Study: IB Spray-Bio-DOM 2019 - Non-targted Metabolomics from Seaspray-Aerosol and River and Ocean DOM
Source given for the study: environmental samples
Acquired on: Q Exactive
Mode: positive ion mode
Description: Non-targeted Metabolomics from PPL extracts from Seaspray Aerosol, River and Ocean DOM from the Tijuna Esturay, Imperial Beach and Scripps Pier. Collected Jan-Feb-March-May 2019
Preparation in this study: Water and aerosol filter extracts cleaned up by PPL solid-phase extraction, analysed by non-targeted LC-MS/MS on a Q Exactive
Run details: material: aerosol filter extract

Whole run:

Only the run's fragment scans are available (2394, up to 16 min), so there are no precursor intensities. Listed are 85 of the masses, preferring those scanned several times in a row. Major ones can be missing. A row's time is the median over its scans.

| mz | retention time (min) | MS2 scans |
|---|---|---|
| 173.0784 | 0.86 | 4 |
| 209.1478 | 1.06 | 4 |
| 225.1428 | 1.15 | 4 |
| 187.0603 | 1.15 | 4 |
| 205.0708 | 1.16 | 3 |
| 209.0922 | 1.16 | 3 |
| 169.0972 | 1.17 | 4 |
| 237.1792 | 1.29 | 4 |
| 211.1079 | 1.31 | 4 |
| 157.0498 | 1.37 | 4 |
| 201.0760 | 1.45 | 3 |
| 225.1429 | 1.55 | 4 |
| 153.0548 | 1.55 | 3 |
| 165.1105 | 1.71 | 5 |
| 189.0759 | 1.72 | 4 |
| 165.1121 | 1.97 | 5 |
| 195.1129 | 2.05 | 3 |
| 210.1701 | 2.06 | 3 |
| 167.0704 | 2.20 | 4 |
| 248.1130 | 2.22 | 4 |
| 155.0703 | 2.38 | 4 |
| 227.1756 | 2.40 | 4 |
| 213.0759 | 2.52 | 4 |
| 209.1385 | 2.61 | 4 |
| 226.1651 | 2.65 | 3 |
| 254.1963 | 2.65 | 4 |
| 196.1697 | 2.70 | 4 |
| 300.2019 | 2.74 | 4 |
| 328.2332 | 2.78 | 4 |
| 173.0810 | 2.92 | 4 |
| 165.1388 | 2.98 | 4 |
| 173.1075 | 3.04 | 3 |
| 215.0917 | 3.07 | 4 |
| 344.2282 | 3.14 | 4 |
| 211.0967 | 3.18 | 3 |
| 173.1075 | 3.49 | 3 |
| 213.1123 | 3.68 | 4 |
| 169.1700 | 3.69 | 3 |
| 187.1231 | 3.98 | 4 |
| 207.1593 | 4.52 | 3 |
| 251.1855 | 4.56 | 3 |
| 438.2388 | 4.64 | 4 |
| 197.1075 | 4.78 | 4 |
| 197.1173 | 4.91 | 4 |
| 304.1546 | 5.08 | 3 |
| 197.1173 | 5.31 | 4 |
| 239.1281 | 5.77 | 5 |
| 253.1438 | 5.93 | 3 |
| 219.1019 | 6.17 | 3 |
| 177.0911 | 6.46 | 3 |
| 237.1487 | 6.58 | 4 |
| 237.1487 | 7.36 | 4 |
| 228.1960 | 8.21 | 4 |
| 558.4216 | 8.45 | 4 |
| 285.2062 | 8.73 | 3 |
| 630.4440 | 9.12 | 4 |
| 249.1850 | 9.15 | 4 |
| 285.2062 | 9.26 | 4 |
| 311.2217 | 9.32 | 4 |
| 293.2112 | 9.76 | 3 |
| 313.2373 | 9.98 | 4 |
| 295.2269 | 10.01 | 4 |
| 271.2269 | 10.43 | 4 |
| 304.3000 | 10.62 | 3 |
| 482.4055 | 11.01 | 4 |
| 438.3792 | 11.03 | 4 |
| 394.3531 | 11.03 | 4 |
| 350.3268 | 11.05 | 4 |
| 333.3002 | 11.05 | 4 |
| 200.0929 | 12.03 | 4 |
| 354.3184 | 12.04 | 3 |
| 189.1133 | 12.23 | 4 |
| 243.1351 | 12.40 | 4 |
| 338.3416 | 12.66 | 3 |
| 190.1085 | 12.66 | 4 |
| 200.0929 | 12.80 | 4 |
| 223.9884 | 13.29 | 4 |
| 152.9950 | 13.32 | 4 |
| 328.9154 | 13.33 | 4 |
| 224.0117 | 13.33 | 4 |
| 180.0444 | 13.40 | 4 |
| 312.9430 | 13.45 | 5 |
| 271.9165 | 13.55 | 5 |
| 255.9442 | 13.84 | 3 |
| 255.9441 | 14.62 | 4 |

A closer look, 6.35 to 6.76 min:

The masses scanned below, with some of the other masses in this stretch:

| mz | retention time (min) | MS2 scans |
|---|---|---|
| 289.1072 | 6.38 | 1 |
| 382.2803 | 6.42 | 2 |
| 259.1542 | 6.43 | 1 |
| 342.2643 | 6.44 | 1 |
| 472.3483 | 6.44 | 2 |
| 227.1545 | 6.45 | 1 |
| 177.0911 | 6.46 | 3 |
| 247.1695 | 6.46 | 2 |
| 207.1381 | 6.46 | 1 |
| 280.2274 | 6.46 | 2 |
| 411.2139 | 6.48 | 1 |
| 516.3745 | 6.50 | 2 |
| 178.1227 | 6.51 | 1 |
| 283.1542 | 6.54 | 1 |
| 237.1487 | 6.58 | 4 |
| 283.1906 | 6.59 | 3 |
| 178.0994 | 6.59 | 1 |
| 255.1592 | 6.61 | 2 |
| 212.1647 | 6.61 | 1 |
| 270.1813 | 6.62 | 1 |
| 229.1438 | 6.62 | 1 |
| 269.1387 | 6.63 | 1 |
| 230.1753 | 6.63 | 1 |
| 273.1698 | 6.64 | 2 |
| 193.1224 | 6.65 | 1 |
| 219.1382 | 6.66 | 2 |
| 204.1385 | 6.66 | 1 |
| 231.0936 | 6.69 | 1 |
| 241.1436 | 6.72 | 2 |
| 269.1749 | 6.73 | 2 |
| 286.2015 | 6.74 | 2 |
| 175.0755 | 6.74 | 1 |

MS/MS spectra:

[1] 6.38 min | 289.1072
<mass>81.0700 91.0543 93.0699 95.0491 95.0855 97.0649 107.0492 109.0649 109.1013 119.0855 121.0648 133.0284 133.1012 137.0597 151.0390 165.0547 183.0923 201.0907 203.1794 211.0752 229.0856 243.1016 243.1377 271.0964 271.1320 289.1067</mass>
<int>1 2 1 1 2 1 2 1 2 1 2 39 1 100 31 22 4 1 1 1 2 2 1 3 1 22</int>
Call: Ion C16H17O5+, likely [M+H]+ of C16H16O5; structure open. Estimated probability 0.98. Likely class: Stilbenes.
Annotated peaks:
  133.0284 = C8H5O2+
  137.0597 = C8H9O2+
  151.0390 = C8H7O3+
  165.0547 = C9H9O3+
  289.1067 = C16H17O5+ precursor
Structure candidates for C16H16O5 [M+H]+, most likely first:
  1,2-bis(4-hydroxy-3-methoxyphenyl)ethanone, COc1cc(CC(=O)c2ccc(O)c(OC)c2)ccc1O 0.23
  COc1ccc(C(=O)Cc2ccc(O)c(OC)c2)c(O)c1 0.03
  other 0.74

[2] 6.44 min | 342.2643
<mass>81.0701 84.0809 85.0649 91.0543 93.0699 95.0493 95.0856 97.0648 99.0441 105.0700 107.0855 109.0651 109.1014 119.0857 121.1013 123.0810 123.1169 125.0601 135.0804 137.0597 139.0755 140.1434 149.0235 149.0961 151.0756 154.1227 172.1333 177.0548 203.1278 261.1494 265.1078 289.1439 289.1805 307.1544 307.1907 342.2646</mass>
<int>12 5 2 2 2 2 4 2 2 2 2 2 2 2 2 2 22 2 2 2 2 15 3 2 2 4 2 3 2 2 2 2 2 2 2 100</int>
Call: Ion formula C19H36NO4+; adduct and structure open. Estimated probability 1.00.
Annotated peaks:
  81.0701 = C6H9+
  84.0809 = C5H10N+
  85.0649 = C5H9O+
  91.0543 = C7H7+
  93.0699 = C7H9+
  95.0493 = C6H7O+
  95.0856 = C7H11+
  97.0648 = C6H9O+
  99.0441 = C5H7O2+
  105.0700 = C8H9+
  107.0855 = C8H11+
  109.0651 = C7H9O+
  109.1014 = C8H13+
  119.0857 = C9H11+
  123.1169 = C9H15+
  125.0601 = C7H9O2+
  135.0804 = C9H11O+
  137.0597 = C8H9O2+
  139.0755 = C8H11O2+
  140.1434 = C9H18N+
  149.0961 = C10H13O+
  151.0756 = C9H11O2+
  154.1227 = C9H16NO+
  172.1333 = C9H18NO2+
  203.1278 = C10H19O4+
  342.2646 = C19H36NO4+ precursor

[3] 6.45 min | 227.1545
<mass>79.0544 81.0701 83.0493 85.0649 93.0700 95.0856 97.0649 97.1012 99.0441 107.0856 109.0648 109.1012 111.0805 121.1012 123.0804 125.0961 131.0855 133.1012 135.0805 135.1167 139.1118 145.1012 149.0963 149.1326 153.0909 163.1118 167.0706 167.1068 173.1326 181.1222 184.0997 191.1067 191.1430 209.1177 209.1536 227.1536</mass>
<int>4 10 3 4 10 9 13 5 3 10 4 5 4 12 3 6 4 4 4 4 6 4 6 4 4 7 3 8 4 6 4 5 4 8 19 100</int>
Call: Tentative composition C15H19N2+. The call may need more than this one scan.

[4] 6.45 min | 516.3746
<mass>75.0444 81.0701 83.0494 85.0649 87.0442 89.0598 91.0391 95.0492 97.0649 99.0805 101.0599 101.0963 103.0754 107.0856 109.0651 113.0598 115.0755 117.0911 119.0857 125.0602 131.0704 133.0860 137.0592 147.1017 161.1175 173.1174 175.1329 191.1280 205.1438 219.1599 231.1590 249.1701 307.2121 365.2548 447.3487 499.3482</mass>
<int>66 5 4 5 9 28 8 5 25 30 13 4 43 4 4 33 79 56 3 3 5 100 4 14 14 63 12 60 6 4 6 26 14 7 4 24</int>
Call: Ion C24H54NO10+, likely [M+NH4]+ of C24H50O10; structure open. Estimated probability 0.94.
Annotated peaks:
  75.0444 = C3H7O2+
  81.0701 = C6H9+
  85.0649 = C5H9O+
  87.0442 = C4H7O2+
  89.0598 = C4H9O2+
  91.0391 = C3H7O3+
  95.0492 = C6H7O+
  97.0649 = C6H9O+
  99.0805 = C6H11O+
  101.0599 = C5H9O2+
  103.0754 = C5H11O2+
  109.0651 = C7H9O+
  113.0598 = C6H9O2+
  115.0755 = C6H11O2+
  117.0911 = C6H13O2+
  131.0704 = C6H11O3+
  147.1017 = C7H15O3+
  161.1175 = C8H17O3+
  173.1174 = C9H17O3+
  175.1329 = C9H19O3+
  191.1280 = C9H19O4+
  205.1438 = C10H21O4+
  231.1590 = C12H23O4+
  249.1701 = C12H25O5+
  499.3482 = C24H51O10+ (NH3 lost)

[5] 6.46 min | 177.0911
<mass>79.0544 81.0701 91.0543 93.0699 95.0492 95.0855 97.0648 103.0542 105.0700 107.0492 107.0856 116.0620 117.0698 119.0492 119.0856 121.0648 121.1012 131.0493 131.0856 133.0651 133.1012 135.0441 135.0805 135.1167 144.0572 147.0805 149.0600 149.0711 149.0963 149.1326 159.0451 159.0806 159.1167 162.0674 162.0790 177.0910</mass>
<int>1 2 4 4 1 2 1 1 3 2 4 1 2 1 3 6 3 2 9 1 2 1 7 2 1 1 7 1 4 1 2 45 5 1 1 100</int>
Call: Ion formula C11H13O2+; adduct and structure open. Estimated probability 1.00.
Annotated peaks:
  91.0543 = C7H7+ (C4H6O2 lost)
  93.0699 = C7H9+ (C4H4O2 lost)
  105.0700 = C8H9+ (C3H4O2 lost)
  107.0856 = C8H11+ (C3H2O2 lost)
  117.0698 = C9H9+ (C2H4O2 lost)
  119.0856 = C9H11+ (C2H2O2 lost)
  121.0648 = C8H9O+ (C3H4O lost)
  131.0856 = C10H11+ (CH2O2 lost)
  135.0805 = C9H11O+ (C2H2O lost)
  149.0600 = C9H9O2+ (C2H4 lost)
  149.0963 = C10H13O+ (CO lost)
  159.0806 = C11H11O+ (H2O lost)
  177.0910 = C11H13O2+ precursor

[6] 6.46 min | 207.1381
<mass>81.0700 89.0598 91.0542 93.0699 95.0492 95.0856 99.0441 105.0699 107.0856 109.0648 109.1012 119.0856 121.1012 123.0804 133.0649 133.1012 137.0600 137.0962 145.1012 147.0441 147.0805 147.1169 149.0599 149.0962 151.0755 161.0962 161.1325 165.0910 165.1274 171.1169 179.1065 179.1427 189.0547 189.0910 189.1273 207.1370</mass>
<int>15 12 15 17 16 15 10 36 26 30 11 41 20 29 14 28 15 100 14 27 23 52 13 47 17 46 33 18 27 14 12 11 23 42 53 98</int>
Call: Ion formula C13H19O2+; adduct and structure open. Estimated probability 1.00.
Annotated peaks:
  81.0700 = C6H9+
  91.0542 = C7H7+
  93.0699 = C7H9+
  95.0492 = C6H7O+
  95.0856 = C7H11+
  99.0441 = C5H7O2+
  105.0699 = C8H9+
  107.0856 = C8H11+
  109.0648 = C7H9O+ (C6H10O lost)
  109.1012 = C8H13+ (C5H6O2 lost)
  119.0856 = C9H11+ (C4H8O2 lost)
  133.0649 = C9H9O+ (C4H10O lost)
  137.0600 = C8H9O2+ (C5H10 lost)
  137.0962 = C9H13O+ (C4H6O lost)
  145.1012 = C11H13+ (C2H6O2 lost)
  147.0805 = C10H11O+ (C3H8O lost)
  147.1169 = C11H15+ (C2H4O2 lost)
  149.0599 = C9H9O2+ (C4H10 lost)
  149.0962 = C10H13O+ (C3H6O lost)
  151.0755 = C9H11O2+ (C4H8 lost)
  161.0962 = C11H13O+ (C2H6O lost)
  161.1325 = C12H17+ (CH2O2 lost)
  165.0910 = C10H13O2+ (C3H6 lost)
  165.1274 = C11H17O+ (C2H2O lost)
  171.1169 = C13H15+ (2 H2O lost)
  179.1065 = C11H15O2+ (C2H4 lost)
  179.1427 = C12H19O+ (CO lost)
  189.1273 = C13H17O+ (H2O lost)
  207.1370 = C13H19O2+ precursor

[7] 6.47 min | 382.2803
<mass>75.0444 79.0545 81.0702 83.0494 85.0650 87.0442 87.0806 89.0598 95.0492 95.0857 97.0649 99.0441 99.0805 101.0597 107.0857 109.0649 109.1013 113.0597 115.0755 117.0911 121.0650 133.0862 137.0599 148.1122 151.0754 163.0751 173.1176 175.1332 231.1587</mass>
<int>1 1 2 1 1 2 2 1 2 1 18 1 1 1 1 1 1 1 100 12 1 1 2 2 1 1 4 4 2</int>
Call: Ion C18H40NO7+, likely [M+NH4]+ of C18H36O7; structure open. Estimated probability 0.97. Likely class: Organooxygen compounds.
Annotated peaks:
  97.0649 = C6H9O+
  115.0755 = C6H11O2+
  117.0911 = C6H13O2+
  173.1176 = C9H17O3+
Structure candidates for C18H36O7 [M+NH4]+, most likely first:
  CC(O)COC(C)COC(C)COC(C)COC(C)COCC1CO1 (in silico) 0.07
  CC(O)COC(C)COCC(C)OCC(C)OCC1COC(C)(C)O1 0.04
  CC(=O)COCC(C)OCC(C)OCC(C)OCC(C)OCC(C)O (in silico) 0.03
  other 0.86

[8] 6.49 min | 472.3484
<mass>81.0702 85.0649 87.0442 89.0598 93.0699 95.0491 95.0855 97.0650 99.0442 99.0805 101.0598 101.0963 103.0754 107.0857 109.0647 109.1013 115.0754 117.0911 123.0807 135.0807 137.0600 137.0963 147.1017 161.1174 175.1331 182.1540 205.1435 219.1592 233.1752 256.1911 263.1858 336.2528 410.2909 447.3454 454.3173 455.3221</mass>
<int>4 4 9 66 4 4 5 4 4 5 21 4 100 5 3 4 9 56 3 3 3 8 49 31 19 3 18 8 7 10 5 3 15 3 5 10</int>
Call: Ion C22H50NO9+, likely [M+NH4]+ of C22H46O9; structure open. Estimated probability 0.96. Likely class: Organooxygen compounds.
Annotated peaks:
  87.0442 = C4H7O2+
  89.0598 = C4H9O2+
  95.0491 = C6H7O+
  95.0855 = C7H11+
  97.0650 = C6H9O+
  99.0442 = C5H7O2+
  99.0805 = C6H11O+
  101.0598 = C5H9O2+
  103.0754 = C5H11O2+
  107.0857 = C8H11+
  115.0754 = C6H11O2+
  117.0911 = C6H13O2+
  137.0963 = C9H13O+
  147.1017 = C7H15O3+
  161.1174 = C8H17O3+
  175.1331 = C9H19O3+
  205.1435 = C10H21O4+
  219.1592 = C11H23O4+
  233.1752 = C12H25O4+
  256.1911 = C14H26NO3+
  455.3221 = C22H47O9+ (NH3 lost)
Structure candidates for C22H46O9 [M+NH4]+, most likely first:
  OCCCOCCCOCCCOCCCOCCCOCCCOCCOCCO (in silico) 0.09
  CC(CO)OCC(C)OCC(C)OCC(C)OCC(C)OCC(C)OCCOCCO (in silico) 0.03
  other 0.88

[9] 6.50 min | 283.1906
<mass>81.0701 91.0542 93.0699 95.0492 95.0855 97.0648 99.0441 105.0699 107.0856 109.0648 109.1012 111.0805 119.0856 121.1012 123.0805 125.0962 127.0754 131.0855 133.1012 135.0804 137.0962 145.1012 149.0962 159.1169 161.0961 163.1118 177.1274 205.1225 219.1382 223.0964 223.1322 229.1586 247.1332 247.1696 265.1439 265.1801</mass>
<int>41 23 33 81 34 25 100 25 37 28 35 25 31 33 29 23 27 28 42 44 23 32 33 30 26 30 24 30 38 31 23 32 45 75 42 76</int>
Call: Ion formula C16H27O4+; adduct and structure open. Estimated probability 0.98.
Annotated peaks:
  81.0701 = C6H9+
  91.0542 = C7H7+
  93.0699 = C7H9+
  95.0492 = C6H7O+
  95.0855 = C7H11+
  97.0648 = C6H9O+
  99.0441 = C5H7O2+
  105.0699 = C8H9+
  107.0856 = C8H11+
  109.0648 = C7H9O+
  109.1012 = C8H13+
  111.0805 = C7H11O+
  119.0856 = C9H11+
  125.0962 = C8H13O+
  127.0754 = C7H11O2+
  131.0855 = C10H11+
  135.0804 = C9H11O+
  137.0962 = C9H13O+
  145.1012 = C11H13+
  149.0962 = C10H13O+
  163.1118 = C11H15O+
  177.1274 = C12H17O+
  205.1225 = C13H17O2+
  219.1382 = C14H19O2+
  223.1322 = C13H19O3+ (C3H8O lost)
  229.1586 = C16H21O+ (3 H2O lost)
  247.1696 = C16H23O2+ (2 H2O lost)
  265.1801 = C16H25O3+ (H2O lost)

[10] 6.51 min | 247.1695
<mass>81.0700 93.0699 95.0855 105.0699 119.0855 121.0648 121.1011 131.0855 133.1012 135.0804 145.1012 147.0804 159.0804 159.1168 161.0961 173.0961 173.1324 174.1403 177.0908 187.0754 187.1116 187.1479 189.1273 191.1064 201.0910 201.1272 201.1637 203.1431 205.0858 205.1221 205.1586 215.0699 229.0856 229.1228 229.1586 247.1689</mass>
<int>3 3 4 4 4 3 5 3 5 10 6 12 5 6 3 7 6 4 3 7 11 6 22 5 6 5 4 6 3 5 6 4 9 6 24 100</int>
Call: Ion formula C16H23O2+; adduct and structure open. Estimated probability 1.00.
Annotated peaks:
  81.0700 = C6H9+
  93.0699 = C7H9+
  95.0855 = C7H11+
  105.0699 = C8H9+
  119.0855 = C9H11+
  121.0648 = C8H9O+
  131.0855 = C10H11+
  135.0804 = C9H11O+
  145.1012 = C11H13+
  147.0804 = C10H11O+
  159.0804 = C11H11O+ (C5H12O lost)
  159.1168 = C12H15+ (C4H8O2 lost)
  161.0961 = C11H13O+ (C5H10O lost)
  173.0961 = C12H13O+ (C4H10O lost)
  173.1324 = C13H17+ (C3H6O2 lost)
  174.1403 = C13H18+•
  177.0908 = C11H13O2+ (C5H10 lost)
  187.1116 = C13H15O+ (C3H8O lost)
  187.1479 = C14H19+ (C2H4O2 lost)
  189.1273 = C13H17O+ (C3H6O lost)
  191.1064 = C12H15O2+ (C4H8 lost)
  201.1272 = C14H17O+ (C2H6O lost)
  201.1637 = C15H21+ (CH2O2 lost)
  203.1431 = C14H19O+ (C2H4O lost)
  205.1221 = C13H17O2+ (C3H6 lost)
  205.1586 = C14H21O+ (C2H2O lost)
  229.1586 = C16H21O+ (H2O lost)
  247.1689 = C16H23O2+ precursor

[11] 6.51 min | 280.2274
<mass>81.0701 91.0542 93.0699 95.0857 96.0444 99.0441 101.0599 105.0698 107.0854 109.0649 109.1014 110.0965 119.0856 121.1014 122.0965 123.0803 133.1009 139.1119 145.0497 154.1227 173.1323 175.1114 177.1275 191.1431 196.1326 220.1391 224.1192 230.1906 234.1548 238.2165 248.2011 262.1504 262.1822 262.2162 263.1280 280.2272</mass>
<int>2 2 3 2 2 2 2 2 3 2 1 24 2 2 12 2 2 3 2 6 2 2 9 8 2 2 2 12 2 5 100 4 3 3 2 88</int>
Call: Ion formula C17H30NO2+; adduct and structure open. Estimated probability 0.99.
Annotated peaks:
  110.0965 = C7H12N+
  122.0965 = C8H12N+
  154.1227 = C9H16NO+
  177.1275 = C12H17O+
  191.1431 = C13H19O+ (C4H11NO lost)
  230.1906 = C16H24N+
  238.2165 = C15H28NO+ (C2H2O lost)
  248.2011 = C16H26NO+ (CH4O lost)
  280.2272 = C17H30NO2+ precursor

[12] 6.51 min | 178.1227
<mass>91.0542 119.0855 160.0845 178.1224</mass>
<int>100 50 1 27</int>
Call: Ion formula C11H16NO+; adduct and structure open. Estimated probability 0.99. Likely class: Benzene and substituted derivatives.
Annotated peaks:
  91.0542 = C7H7+ (C4H9NO lost)
  119.0855 = C9H11+ (C2H5NO lost)
  178.1224 = C11H16NO+ precursor

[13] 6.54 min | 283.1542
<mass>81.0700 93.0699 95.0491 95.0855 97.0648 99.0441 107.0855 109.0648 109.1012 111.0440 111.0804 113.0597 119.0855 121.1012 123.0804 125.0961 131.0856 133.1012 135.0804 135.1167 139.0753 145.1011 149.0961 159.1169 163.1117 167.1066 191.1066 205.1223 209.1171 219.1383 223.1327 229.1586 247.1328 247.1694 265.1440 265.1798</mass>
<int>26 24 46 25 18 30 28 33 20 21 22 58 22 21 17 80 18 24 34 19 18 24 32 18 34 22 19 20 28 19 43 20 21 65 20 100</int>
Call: Ion C15H23O5+, likely [M+H]+ of C15H22O5; structure open. Estimated probability 0.73.
Annotated peaks:
  81.0700 = C6H9+
  93.0699 = C7H9+
  95.0491 = C6H7O+
  95.0855 = C7H11+
  97.0648 = C6H9O+
  99.0441 = C5H7O2+
  107.0855 = C8H11+
  109.0648 = C7H9O+
  109.1012 = C8H13+
  111.0440 = C6H7O2+
  111.0804 = C7H11O+
  113.0597 = C6H9O2+
  119.0855 = C9H11+
  125.0961 = C8H13O+
  131.0856 = C10H11+
  135.0804 = C9H11O+
  135.1167 = C10H15+
  139.0753 = C8H11O2+
  145.1011 = C11H13+
  149.0961 = C10H13O+
  159.1169 = C12H15+
  163.1117 = C11H15O+
  167.1066 = C10H15O2+
  191.1066 = C12H15O2+ (C3H8O3 lost)
  205.1223 = C13H17O2+ (C2H6O3 lost)
  209.1171 = C12H17O3+ (C3H6O2 lost)
  219.1383 = C14H19O2+ (CH2O2 + H2O lost)
  223.1327 = C13H19O3+ (C2H4O2 lost)
  247.1328 = C15H19O3+ (2 H2O lost)
  265.1440 = C15H21O4+ (H2O lost)
Structure candidates for C15H22O5 [M+H]+, most likely first:
  artemisinin, CC1CCC2C(C)C(=O)OC3OC4(C)CCC1C32OO4 0.15
  CC1CCC2C(C)C(=O)OC23C2OOC(C)(CCC13)O2 0.05
  CC1CCC2CC(=O)OC3(C)OC4(C)CCC1C23OO4 0.05
  CC1CCC2C(C)(C=O)OC3OC4(C)CCC1C32OO4 0.04
  CC1C2(O)CC34CC(=O)OC3(CC(O)C4C)C1(C)CO2 0.03
  other 0.68

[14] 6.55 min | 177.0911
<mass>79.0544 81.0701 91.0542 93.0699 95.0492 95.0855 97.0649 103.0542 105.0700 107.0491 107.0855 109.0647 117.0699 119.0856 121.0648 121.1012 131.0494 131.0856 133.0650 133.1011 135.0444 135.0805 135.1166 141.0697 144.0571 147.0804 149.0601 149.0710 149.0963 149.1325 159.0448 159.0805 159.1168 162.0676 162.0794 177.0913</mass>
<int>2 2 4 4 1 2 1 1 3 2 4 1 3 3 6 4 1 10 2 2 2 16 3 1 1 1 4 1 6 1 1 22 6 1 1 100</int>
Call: Ion formula C11H13O2+; adduct and structure open. Estimated probability 1.00.
Annotated peaks:
  79.0544 = C6H7+ (C5H6O2 lost)
  81.0701 = C6H9+ (C5H4O2 lost)
  91.0542 = C7H7+ (C4H6O2 lost)
  93.0699 = C7H9+ (C4H4O2 lost)
  95.0492 = C6H7O+ (C5H6O lost)
  95.0855 = C7H11+ (C4H2O2 lost)
  105.0700 = C8H9+ (C3H4O2 lost)
  107.0491 = C7H7O+ (C4H6O lost)
  107.0855 = C8H11+ (C3H2O2 lost)
  109.0647 = C7H9O+ (C4H4O lost)
  117.0699 = C9H9+ (C2H4O2 lost)
  119.0856 = C9H11+ (C2H2O2 lost)
  121.0648 = C8H9O+ (C3H4O lost)
  131.0494 = C9H7O+ (C2H6O lost)
  131.0856 = C10H11+ (CH2O2 lost)
  133.0650 = C9H9O+ (C2H4O lost)
  135.0444 = C8H7O2+ (C3H6 lost)
  135.0805 = C9H11O+ (C2H2O lost)
  141.0697 = C11H9+ (2 H2O lost)
  147.0804 = C10H11O+ (CH2O lost)
  149.0601 = C9H9O2+ (C2H4 lost)
  149.0963 = C10H13O+ (CO lost)
  159.0805 = C11H11O+ (H2O lost)
  177.0913 = C11H13O2+ precursor

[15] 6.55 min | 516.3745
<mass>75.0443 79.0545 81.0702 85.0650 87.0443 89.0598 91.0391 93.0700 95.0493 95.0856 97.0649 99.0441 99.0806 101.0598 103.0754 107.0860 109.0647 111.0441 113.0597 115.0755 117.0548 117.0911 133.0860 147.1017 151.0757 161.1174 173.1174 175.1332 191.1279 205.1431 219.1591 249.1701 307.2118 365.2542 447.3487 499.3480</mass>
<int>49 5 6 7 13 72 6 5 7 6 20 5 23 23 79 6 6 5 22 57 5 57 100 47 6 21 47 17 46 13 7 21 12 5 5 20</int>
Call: Ion C24H54NO10+, likely [M+NH4]+ of C24H50O10; structure open. Estimated probability 0.95. Likely class: Organooxygen compounds.
Annotated peaks:
  75.0443 = C3H7O2+
  79.0545 = C6H7+
  81.0702 = C6H9+
  85.0650 = C5H9O+
  87.0443 = C4H7O2+
  89.0598 = C4H9O2+
  91.0391 = C3H7O3+
  93.0700 = C7H9+
  95.0493 = C6H7O+
  95.0856 = C7H11+
  97.0649 = C6H9O+
  99.0441 = C5H7O2+
  99.0806 = C6H11O+
  101.0598 = C5H9O2+
  103.0754 = C5H11O2+
  107.0860 = C8H11+
  109.0647 = C7H9O+
  111.0441 = C6H7O2+
  113.0597 = C6H9O2+
  115.0755 = C6H11O2+
  117.0548 = C5H9O3+
  117.0911 = C6H13O2+
  147.1017 = C7H15O3+
  151.0757 = C9H11O2+
  161.1174 = C8H17O3+
  173.1174 = C9H17O3+
  175.1332 = C9H19O3+
  191.1279 = C9H19O4+
  205.1431 = C10H21O4+
  219.1591 = C11H23O4+
  249.1701 = C12H25O5+
  499.3480 = C24H51O10+ (NH3 lost)

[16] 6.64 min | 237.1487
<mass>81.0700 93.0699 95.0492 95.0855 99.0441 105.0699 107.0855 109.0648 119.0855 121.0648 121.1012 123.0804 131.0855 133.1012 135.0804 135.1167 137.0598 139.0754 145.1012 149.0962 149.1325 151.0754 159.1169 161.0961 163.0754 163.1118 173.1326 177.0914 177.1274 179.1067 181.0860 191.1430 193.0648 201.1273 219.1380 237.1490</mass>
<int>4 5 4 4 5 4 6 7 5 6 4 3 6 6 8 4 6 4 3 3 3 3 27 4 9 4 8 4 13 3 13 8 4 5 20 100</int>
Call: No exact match. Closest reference: parthenolide, C=C1C(=O)OC2C1CCC(C)=CCCC1(C)OC21 ([M+H]+ 249.1485), shifted by -12.0000 (-C). Formula C14H20O3, [M+H]+. The scaffold is a hypothesis.
Annotated peaks:
  81.0700 = C6H9+
  93.0699 = C7H9+
  95.0855 = C7H11+
  105.0699 = C8H9+
  107.0855 = C8H11+
  109.0648 = C7H9O+
  119.0855 = C9H11+
  121.0648 = C8H9O+
  131.0855 = C10H11+
  135.0804 = C9H11O+
  135.1167 = C10H15+
  137.0598 = C8H9O2+
  139.0754 = C8H11O2+ (C6H10O lost)
  145.1012 = C11H13+ (C3H8O3 lost)
  149.0962 = C10H13O+ (C4H8O2 lost)
  149.1325 = C11H17+ (C3H4O3 lost)
  151.0754 = C9H11O2+ (C5H10O lost)
  159.1169 = C12H15+ (C2H6O3 lost)
  161.0961 = C11H13O+ (C3H8O2 lost)
  163.0754 = C10H11O2+ (C4H10O lost)
  163.1118 = C11H15O+ (C3H6O2 lost)
  173.1326 = C13H17+ (CH2O2 + H2O lost)
  177.0914 = C11H13O2+ (C3H8O lost)
  177.1274 = C12H17O+ (C2H4O2 lost)
  179.1067 = C11H15O2+ (C3H6O lost)
  191.1430 = C13H19O+ (CH2O2 lost)
  201.1273 = C14H17O+ (2 H2O lost)
  219.1380 = C14H19O2+ (H2O lost)
  237.1490 = C14H21O3+ precursor

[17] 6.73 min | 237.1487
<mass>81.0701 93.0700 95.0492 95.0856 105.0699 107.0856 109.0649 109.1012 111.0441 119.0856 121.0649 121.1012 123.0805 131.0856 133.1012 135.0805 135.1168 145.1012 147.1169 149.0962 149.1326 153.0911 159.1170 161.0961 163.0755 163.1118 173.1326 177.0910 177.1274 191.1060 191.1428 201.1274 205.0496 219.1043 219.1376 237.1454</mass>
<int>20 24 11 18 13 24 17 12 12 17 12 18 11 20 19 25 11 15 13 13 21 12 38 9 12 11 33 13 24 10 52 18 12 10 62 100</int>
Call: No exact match. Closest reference: Damsin, C=C1C(=O)OC2C1CCC(C)C1CCC(=O)C12C ([M+H]+ 249.1485), shifted by -12.0000 (-C). So [M+H]+ of C14H20O3. The link is tentative.
Annotated peaks:
  81.0701 = C6H9+
  93.0700 = C7H9+
  95.0856 = C7H11+
  105.0699 = C8H9+
  107.0856 = C8H11+
  109.0649 = C7H9O+
  109.1012 = C8H13+
  119.0856 = C9H11+
  121.0649 = C8H9O+
  131.0856 = C10H11+
  135.0805 = C9H11O+
  135.1168 = C10H15+
  145.1012 = C11H13+ (C3H8O3 lost)
  147.1169 = C11H15+ (C3H6O3 lost)
  149.0962 = C10H13O+ (C4H8O2 lost)
  149.1326 = C11H17+ (C3H4O3 lost)
  159.1170 = C12H15+ (C2H6O3 lost)
  161.0961 = C11H13O+ (C3H8O2 lost)
  163.0755 = C10H11O2+ (C4H10O lost)
  163.1118 = C11H15O+ (C3H6O2 lost)
  173.1326 = C13H17+ (CH2O2 + H2O lost)
  177.0910 = C11H13O2+ (C3H8O lost)
  177.1274 = C12H17O+ (C2H4O2 lost)
  191.1060 = C12H15O2+ (C2H6O lost)
  191.1428 = C13H19O+ (CH2O2 lost)
  201.1274 = C14H17O+ (2 H2O lost)
  219.1376 = C14H19O2+ (H2O lost)

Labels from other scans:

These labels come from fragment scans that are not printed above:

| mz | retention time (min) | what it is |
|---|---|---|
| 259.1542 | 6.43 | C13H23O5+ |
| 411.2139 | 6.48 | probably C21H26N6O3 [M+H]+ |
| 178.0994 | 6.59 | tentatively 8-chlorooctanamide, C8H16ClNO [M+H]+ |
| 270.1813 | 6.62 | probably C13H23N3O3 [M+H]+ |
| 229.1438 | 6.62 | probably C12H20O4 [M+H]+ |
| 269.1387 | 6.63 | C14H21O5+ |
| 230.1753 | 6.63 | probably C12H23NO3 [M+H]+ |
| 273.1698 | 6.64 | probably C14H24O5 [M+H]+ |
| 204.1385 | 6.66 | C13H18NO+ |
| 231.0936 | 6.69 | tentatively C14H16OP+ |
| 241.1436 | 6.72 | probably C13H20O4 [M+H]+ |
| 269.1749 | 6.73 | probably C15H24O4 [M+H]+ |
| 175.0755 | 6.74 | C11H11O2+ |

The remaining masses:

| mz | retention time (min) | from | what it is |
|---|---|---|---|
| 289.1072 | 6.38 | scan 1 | probably C16H16O5 [M+H]+ |
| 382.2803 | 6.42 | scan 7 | probably C18H36O7 [M+NH4]+ |
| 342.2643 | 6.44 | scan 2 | C19H36NO4+ |
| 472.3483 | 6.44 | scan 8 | probably C22H46O9 [M+NH4]+ |
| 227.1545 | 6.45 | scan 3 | tentatively C15H19N2+ |
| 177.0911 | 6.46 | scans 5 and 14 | C11H13O2+ |
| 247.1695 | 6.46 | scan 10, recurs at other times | C16H23O2+ (perhaps background, or a peak's tail) |
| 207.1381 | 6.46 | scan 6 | C13H19O2+ |
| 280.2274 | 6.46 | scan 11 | C17H30NO2+ |
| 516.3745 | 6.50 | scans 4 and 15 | probably C24H50O10 [M+NH4]+ |
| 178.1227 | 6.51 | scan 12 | C11H16NO+ |
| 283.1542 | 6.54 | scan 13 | probably C15H22O5 [M+H]+ |
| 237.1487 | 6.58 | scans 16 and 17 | probably C14H20O3 [M+H]+ |
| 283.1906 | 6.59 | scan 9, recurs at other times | C16H27O4+ (perhaps background, or a peak's tail) |
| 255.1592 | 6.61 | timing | probably [M+H-H2O]+ of the molecule that gives 273.1698 (C14H24O5) |
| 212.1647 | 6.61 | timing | probably [M+H-H2O]+ of the molecule that gives 230.1753 (C12H23NO3) |
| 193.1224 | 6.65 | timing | probably [M+H-2H2O]+ of the molecule that gives 229.1438 (C12H20O4) |
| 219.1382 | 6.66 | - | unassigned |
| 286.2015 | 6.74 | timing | probably [M+NH4]+ of the molecule that gives 269.1749 (C15H24O4) |

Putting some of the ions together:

- At 6.62 min, 2 masses probably come from one molecule, C12H20O4: 229.1438 [M+H]+ and 193.1224 [M+H-2H2O]+.
- At 6.63 min, 2 masses probably come from one molecule, C12H23NO3: 230.1753 [M+H]+ and 212.1647 [M+H-H2O]+.
- At 6.64 min, 2 masses probably come from one molecule, C14H24O5: 273.1698 [M+H]+ and 255.1592 [M+H-H2O]+.
- At 6.73 min, 2 masses probably come from one molecule, C15H24O4: 269.1749 [M+H]+ and 286.2015 [M+NH4]+.